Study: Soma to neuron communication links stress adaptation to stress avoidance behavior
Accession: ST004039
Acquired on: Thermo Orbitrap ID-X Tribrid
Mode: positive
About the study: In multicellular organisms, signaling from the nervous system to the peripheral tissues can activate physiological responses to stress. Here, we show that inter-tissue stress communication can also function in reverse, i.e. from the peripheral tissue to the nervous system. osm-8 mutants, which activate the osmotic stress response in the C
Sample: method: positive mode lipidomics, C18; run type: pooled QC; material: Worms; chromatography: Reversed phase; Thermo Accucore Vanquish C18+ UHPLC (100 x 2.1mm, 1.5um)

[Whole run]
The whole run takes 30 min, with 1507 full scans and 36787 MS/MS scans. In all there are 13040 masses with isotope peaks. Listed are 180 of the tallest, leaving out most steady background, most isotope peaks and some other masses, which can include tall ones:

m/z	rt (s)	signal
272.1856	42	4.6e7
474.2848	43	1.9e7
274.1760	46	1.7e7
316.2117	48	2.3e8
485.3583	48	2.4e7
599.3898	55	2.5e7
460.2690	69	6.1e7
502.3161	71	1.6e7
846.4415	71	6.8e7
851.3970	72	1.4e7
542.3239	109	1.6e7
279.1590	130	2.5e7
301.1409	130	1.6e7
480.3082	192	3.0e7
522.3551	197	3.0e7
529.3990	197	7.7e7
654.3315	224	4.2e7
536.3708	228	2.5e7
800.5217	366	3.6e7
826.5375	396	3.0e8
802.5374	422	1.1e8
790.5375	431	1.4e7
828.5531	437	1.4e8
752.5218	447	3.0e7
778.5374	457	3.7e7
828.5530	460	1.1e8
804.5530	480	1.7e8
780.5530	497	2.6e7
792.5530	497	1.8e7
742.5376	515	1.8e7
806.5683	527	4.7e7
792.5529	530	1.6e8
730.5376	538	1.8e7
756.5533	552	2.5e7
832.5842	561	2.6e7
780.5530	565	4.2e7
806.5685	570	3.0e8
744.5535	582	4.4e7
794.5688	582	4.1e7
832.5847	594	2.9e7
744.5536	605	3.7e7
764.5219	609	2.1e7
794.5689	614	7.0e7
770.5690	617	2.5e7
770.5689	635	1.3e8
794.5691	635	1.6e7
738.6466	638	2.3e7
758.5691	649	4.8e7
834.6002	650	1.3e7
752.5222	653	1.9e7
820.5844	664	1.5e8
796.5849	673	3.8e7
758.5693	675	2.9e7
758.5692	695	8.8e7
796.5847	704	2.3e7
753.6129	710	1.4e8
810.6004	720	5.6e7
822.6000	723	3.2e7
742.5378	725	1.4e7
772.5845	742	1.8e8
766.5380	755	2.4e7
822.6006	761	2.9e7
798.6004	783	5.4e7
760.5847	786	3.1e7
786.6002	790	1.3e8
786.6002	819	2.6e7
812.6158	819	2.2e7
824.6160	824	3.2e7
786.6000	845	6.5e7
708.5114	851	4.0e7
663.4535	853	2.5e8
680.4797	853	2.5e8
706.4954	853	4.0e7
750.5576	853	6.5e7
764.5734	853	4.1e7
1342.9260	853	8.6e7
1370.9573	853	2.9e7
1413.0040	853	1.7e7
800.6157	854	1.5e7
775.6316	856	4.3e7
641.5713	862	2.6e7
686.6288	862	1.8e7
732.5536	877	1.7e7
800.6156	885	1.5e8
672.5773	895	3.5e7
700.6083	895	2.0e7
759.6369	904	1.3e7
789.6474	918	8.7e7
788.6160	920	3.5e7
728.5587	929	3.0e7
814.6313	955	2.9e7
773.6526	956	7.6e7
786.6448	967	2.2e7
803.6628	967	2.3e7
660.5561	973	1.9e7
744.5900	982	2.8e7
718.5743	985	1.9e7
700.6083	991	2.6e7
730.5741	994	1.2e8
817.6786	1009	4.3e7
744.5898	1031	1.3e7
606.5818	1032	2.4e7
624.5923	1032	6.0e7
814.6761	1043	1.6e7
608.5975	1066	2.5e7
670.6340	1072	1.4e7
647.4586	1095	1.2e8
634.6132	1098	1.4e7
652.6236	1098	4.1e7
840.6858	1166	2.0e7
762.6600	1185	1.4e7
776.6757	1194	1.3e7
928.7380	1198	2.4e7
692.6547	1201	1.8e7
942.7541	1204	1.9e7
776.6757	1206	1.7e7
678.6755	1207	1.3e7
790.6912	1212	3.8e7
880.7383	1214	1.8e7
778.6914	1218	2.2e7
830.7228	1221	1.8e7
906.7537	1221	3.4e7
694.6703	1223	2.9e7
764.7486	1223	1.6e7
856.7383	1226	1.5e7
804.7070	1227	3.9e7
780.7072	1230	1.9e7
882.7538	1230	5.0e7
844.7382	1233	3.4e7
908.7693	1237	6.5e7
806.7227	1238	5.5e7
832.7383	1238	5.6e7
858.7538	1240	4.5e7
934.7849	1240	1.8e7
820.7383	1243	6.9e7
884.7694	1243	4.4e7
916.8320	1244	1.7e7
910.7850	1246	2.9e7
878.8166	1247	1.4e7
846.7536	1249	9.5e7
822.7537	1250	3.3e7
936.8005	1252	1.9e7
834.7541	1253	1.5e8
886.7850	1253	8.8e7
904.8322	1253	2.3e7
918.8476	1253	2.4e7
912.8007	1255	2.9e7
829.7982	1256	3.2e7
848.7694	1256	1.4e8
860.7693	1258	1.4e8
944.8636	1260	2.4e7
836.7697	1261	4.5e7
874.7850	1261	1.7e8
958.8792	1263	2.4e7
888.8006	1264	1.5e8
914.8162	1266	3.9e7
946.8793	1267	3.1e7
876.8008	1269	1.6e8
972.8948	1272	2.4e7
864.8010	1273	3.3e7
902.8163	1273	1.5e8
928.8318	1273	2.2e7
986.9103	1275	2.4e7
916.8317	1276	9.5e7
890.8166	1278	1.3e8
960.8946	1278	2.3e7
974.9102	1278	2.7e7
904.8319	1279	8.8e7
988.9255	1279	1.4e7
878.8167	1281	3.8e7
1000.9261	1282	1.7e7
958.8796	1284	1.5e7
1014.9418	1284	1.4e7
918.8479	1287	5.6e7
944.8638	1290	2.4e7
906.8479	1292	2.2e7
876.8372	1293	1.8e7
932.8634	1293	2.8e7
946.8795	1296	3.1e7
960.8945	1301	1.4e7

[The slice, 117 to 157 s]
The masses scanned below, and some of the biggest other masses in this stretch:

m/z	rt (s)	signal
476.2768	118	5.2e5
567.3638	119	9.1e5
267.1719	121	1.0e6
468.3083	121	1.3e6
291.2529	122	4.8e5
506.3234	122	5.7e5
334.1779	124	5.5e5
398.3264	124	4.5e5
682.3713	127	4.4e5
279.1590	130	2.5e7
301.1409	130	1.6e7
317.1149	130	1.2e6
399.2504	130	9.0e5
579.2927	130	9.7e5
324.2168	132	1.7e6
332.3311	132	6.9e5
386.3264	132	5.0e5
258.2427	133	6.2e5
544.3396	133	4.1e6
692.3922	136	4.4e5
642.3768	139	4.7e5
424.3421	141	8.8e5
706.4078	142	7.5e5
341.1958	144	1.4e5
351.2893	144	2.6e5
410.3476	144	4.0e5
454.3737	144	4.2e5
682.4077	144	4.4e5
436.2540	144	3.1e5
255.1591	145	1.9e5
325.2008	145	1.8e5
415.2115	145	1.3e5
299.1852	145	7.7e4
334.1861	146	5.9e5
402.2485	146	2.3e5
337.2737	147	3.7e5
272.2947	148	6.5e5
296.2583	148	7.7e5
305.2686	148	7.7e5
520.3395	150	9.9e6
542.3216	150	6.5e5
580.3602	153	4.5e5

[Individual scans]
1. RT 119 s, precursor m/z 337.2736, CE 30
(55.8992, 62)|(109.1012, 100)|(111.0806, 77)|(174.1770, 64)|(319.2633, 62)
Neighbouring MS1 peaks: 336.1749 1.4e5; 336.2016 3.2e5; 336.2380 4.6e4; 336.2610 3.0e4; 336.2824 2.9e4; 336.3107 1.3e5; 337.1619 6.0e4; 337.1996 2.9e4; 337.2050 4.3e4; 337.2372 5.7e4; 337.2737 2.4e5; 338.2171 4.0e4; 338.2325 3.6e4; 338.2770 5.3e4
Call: Ion formula C21H37O3+; adduct and structure open. (p = 0.95).
Assigned peaks:
  319.2633 = C21H35O2+ (loss of H2O)
  111.0806 = C7H11O+
  109.1012 = C8H13+
Chance of each structure for C21H36O3 [M+H]+:
  3-Methyl-5-pentyl-2-furanundecanoic acid, CCCCCc1cc(C)c(CCCCCCCCCCC(=O)O)o1 5%
  C=C(CC(=O)C(C)CCCC1(C)OCC2(CC)CCC1O2)C(C)C 5%
  COC(=O)C(C)=CCCC1(C)C(C)CCC2(C)C1CCCC2(C)O 5%
  other 85%

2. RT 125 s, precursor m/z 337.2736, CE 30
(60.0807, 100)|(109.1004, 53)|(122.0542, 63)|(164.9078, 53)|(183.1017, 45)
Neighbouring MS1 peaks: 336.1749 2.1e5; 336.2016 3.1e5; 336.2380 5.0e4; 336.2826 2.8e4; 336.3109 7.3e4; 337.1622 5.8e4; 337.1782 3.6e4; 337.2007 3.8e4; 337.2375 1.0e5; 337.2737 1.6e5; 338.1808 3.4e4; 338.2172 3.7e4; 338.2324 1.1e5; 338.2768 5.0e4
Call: Ion formula C21H37O3+; adduct and structure open. A better scan would help confirm this. Much of the strong signal is not assigned to this ion. The spectrum may be mixed.

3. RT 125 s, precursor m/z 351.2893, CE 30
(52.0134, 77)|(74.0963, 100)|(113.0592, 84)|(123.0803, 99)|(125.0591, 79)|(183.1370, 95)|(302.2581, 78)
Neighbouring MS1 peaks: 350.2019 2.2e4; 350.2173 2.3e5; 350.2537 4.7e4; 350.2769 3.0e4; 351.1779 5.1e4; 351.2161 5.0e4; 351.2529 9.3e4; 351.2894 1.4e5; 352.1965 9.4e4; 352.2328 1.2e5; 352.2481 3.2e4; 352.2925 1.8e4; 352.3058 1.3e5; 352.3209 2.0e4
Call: Tentative composition C22H39O3+. A better scan would help confirm this. (p = 0.76) The spectrum may be mixed.
Assigned peaks:
  183.1370 = C11H19O2+ (loss of C11H20O)
  125.0591 = C7H9O2+
  123.0803 = C8H11O+
  113.0592 = C6H9O2+
Chance of each structure for C22H38O3 [M+H]+:
  13-(3,4-dimethyl-5-propylfuran-2-yl)-tridecanoic acid, CCCc1oc(CCCCCCCCCCCCC(=O)O)c(C)c1C 11%
  4-hydroxy-6-heptadecylpyran-2-one, CCCCCCCCCCCCCCCCCc1cc(O)cc(=O)o1 7%
  3-[(E)-octadec-2-enyl]oxolane-2,5-dione, CCCCCCCCCCCCCCCC=CCC1CC(=O)OC1=O 4%
  other 78%

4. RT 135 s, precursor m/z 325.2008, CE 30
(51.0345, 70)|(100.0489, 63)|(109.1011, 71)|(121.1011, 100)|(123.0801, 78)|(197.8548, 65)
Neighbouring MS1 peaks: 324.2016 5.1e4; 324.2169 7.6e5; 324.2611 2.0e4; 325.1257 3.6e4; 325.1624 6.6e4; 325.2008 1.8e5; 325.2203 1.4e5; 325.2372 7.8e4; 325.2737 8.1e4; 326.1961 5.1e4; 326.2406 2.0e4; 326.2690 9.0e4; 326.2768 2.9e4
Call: Tentative composition C18H29O5+. A better scan would help confirm this. (p = 0.78) The spectrum may be mixed.
Assigned peaks:
  123.0801 = C8H11O+
  121.1011 = C9H13+
  109.1011 = C8H13+

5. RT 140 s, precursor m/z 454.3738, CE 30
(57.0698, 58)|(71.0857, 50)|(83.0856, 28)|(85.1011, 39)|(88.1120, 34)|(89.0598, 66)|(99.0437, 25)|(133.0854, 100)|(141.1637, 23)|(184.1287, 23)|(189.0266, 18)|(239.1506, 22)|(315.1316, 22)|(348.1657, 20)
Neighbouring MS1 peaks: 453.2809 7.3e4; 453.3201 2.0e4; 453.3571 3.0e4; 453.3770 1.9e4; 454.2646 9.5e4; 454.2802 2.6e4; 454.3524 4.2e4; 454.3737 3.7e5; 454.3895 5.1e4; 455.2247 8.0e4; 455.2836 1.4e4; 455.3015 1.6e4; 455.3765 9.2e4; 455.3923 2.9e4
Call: Ion formula C23H52NO7+; adduct and structure open. (p = 0.99).
Assigned peaks:
  141.1637 = C10H21+
  133.0854 = C6H13O3+
  99.0437 = C5H7O2+
  89.0598 = C4H9O2+
  85.1011 = C6H13+
  83.0856 = C6H11+
  71.0857 = C5H11+
  57.0698 = C4H9+

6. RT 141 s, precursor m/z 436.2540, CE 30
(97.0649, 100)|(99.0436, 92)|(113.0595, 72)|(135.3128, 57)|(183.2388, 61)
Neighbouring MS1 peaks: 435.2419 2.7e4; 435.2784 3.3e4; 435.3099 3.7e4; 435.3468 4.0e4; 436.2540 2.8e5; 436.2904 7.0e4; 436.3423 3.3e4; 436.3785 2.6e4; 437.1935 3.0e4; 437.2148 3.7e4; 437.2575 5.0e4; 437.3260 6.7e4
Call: Tentative composition C20H38NO9+. Another ion of the same compound would help confirm this. (p = 0.71).
Assigned peaks:
  113.0595 = C6H9O2+
  99.0436 = C5H7O2+
  97.0649 = C6H9O+

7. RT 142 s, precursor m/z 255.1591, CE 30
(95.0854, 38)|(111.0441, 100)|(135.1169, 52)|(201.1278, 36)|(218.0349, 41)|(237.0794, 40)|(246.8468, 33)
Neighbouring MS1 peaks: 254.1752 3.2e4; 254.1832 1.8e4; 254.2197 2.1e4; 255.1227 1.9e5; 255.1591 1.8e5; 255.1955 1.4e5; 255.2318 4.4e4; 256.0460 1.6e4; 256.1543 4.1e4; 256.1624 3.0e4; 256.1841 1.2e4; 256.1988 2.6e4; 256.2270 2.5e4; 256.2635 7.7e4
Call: Tentative composition C14H23O4+. (p = 0.60) The spectrum may be mixed.
Assigned peaks:
  201.1278 = C14H17O+ (loss of 3 H2O)
  135.1169 = C10H15+ (loss of C4H8O4)
  111.0441 = C6H7O2+ (loss of C8H16O2)
  95.0854 = C7H11+ (loss of C7H12O4)

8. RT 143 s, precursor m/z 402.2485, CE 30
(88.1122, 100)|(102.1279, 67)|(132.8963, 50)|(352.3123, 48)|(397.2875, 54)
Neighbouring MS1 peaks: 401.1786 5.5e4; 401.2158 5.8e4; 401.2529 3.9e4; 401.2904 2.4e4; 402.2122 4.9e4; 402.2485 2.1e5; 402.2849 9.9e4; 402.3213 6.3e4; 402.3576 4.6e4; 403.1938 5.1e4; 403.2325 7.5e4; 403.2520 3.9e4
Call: Tentative composition C20H36NO7+. A better scan would help confirm this. (p = 0.80) The spectrum may be mixed.
Assigned peaks:
  102.1279 = C6H16N+
  88.1122 = C5H14N+

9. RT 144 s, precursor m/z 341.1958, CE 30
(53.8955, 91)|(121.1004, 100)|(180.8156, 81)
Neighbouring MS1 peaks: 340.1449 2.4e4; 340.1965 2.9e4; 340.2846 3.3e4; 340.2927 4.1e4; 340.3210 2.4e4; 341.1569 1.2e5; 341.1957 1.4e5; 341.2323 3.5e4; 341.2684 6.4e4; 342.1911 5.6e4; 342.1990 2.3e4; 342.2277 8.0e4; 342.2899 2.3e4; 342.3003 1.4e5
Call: Tentative composition C18H29O6+. A better scan would help confirm this. The spectrum may be mixed.

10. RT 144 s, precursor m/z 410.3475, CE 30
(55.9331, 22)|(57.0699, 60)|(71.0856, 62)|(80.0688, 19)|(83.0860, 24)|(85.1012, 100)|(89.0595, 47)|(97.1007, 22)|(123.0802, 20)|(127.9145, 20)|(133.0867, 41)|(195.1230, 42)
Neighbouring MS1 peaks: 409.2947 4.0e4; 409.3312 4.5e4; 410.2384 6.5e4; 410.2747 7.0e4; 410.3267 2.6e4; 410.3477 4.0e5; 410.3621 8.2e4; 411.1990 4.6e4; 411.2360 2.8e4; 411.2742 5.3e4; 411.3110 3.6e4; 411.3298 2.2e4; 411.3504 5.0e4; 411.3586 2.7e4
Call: Likely formula C21H44O6 ([M+NH4]+, ion C21H48NO6+). (p = 0.95). Class: Organooxygen compounds.
Assigned peaks:
  195.1230 = C8H19O5+
  123.0802 = C8H11O+
  97.1007 = C7H13+
  85.1012 = C6H13+
  83.0860 = C6H11+
  71.0856 = C5H11+
  57.0699 = C4H9+
Chance of each structure for C21H44O6 [M+NH4]+:
  CCCCCCCCCCOCC(C)OCCOCCOCCOCCO (in silico) 9%
  CCCCCCCCCCOCCCOCCOCCOCCOCCO (in silico) 5%
  other 86%

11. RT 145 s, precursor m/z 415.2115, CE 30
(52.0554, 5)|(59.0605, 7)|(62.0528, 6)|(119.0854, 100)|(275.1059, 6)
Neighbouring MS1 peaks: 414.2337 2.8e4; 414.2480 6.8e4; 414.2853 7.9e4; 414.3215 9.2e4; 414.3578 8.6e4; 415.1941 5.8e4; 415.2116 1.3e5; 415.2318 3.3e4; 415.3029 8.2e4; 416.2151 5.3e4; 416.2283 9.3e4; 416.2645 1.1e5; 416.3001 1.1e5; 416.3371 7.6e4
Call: Tentative composition C24H31O6+. (p = 0.85) The spectrum may be mixed.
Assigned peaks:
  119.0854 = C9H11+
Chance of each structure:
  Schizandrin, COc1cc2c(c(OC)c1OC)-c1c(cc(OC)c(OC)c1OC)CC(C)(O)C(C)C2 as [M+H-H2O]+ 26%
  Dimethyldibenzylidene sorbitol, Cc1ccc(C2OC3COC(c4ccc(C)c(C)c4)OC3C(C(O)CO)O2)cc1C as [M+H]+ 5%
  CCc1ccc(C2OC3COC(c4ccc(CC)cc4)OC3C(C(O)CO)O2)cc1 as [M+H]+ 4%
  other 65%

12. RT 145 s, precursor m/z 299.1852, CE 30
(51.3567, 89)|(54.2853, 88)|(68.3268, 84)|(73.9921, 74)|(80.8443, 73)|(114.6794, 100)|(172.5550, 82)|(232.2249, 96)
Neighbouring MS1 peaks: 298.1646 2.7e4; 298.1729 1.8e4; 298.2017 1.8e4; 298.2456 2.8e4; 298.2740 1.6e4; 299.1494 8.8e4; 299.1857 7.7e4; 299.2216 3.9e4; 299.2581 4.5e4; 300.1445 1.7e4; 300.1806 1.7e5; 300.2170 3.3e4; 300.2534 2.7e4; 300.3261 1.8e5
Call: Tentative composition C16H27O5+. Another ion of the same compound would help confirm this. Much of the strong signal is not assigned to this ion. The spectrum may be mixed.

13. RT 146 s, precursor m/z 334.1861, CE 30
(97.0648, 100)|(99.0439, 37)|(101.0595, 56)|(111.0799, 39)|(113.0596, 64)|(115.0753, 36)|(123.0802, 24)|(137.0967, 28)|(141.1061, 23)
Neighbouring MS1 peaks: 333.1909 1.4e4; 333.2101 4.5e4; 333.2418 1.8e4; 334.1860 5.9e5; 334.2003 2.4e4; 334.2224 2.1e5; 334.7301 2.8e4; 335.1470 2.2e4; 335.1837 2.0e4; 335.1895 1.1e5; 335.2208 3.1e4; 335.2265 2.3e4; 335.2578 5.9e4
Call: Ion formula C15H28NO7+; adduct and structure open. (p = 0.97).
Assigned peaks:
  137.0967 = C9H13O+ (loss of C6H15NO6)
  123.0802 = C8H11O+
  115.0753 = C6H11O2+
  113.0596 = C6H9O2+
  111.0799 = C7H11O+
  101.0595 = C5H9O2+
  99.0439 = C5H7O2+
  97.0648 = C6H9O+

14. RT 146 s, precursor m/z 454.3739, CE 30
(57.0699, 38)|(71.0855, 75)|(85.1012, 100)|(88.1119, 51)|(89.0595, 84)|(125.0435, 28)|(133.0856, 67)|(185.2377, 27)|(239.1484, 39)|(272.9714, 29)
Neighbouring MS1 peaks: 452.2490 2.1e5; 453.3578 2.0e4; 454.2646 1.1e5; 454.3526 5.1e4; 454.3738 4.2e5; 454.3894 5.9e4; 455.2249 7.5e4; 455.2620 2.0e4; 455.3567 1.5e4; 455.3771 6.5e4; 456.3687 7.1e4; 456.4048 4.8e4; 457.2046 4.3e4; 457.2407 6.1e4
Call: Tentative composition C23H52NO7+. (p = 0.80).
Assigned peaks:
  239.1484 = C10H23O6+
  133.0856 = C6H13O3+
  125.0435 = C3H9O5+
  89.0595 = C4H9O2+
  85.1012 = C6H13+
  71.0855 = C5H11+
  57.0699 = C4H9+

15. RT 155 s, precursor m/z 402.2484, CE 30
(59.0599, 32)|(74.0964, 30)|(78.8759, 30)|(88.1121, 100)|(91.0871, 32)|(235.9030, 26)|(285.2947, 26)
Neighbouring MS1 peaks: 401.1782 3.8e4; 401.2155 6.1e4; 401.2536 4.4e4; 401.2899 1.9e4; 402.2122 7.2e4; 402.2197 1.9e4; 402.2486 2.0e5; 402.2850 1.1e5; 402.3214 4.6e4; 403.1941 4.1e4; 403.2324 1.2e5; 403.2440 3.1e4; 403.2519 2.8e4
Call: Tentative composition C20H36NO7+. A better scan would help confirm this. Much of the strong signal is not assigned to this ion. The spectrum may be mixed.

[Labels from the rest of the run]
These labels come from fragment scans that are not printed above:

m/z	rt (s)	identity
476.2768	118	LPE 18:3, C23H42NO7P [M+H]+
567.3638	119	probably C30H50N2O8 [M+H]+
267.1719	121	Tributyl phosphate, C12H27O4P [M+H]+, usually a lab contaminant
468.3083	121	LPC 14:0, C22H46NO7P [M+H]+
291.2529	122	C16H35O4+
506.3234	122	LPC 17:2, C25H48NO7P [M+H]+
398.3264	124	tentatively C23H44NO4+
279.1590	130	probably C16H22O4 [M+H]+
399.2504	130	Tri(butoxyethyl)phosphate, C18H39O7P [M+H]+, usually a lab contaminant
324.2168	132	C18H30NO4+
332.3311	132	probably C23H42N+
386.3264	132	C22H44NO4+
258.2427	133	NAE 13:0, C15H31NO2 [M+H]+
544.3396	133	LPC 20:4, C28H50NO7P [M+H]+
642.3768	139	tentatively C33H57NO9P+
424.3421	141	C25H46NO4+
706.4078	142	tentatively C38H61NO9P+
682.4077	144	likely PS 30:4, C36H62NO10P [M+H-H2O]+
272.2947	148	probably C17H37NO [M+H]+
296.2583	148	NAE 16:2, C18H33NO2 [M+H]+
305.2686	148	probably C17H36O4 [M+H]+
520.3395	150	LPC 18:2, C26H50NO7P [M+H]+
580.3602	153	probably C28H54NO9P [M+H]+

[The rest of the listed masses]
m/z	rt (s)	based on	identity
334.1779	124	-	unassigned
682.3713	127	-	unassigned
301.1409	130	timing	probably [M+Na]+ of the molecule that gives 279.1590 (C16H22O4)
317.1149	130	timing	probably [M+K]+ of the molecule that gives 279.1590 (C16H22O4)
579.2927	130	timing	probably [2M+Na]+ of the molecule that gives 279.1590 (C16H22O4)
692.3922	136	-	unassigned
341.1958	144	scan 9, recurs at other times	tentatively C18H29O6+ (the spectrum may be mixed) (perhaps background, or a peak's tail)
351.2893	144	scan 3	tentatively C22H39O3+ (the spectrum may be mixed)
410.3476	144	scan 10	probably C21H44O6 [M+NH4]+
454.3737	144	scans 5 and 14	C23H52NO7+
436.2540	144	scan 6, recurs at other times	tentatively C20H38NO9+ (perhaps background, or a peak's tail)
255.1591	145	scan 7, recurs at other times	tentatively C14H23O4+ (the spectrum may be mixed) (perhaps background, or a peak's tail)
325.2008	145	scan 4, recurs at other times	tentatively C18H29O5+ (the spectrum may be mixed) (perhaps background, or a peak's tail)
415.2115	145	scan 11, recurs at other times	tentatively C24H31O6+ (the spectrum may be mixed) (perhaps background, or a peak's tail)
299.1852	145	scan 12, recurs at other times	tentatively C16H27O5+ (the spectrum may be mixed) (perhaps background, or a peak's tail)
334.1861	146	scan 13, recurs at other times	C15H28NO7+ (perhaps background, or a peak's tail)
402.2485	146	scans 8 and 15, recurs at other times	tentatively C20H36NO7+ (the spectrum may be mixed) (perhaps background, or a peak's tail)
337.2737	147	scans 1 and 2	C21H37O3+
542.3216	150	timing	probably [M+Na]+ of the molecule that gives 520.3395 (LPC 18:2)

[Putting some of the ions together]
- At 130 s, 4 masses probably come from one molecule, C16H22O4: 279.1590 [M+H]+, 301.1409 [M+Na]+, 317.1149 [M+K]+ and 579.2927 [2M+Na]+.
- At 150 s, 2 masses probably come from one molecule, LPC 18:2 (C26H50NO7P): 520.3395 [M+H]+ and 542.3216 [M+Na]+.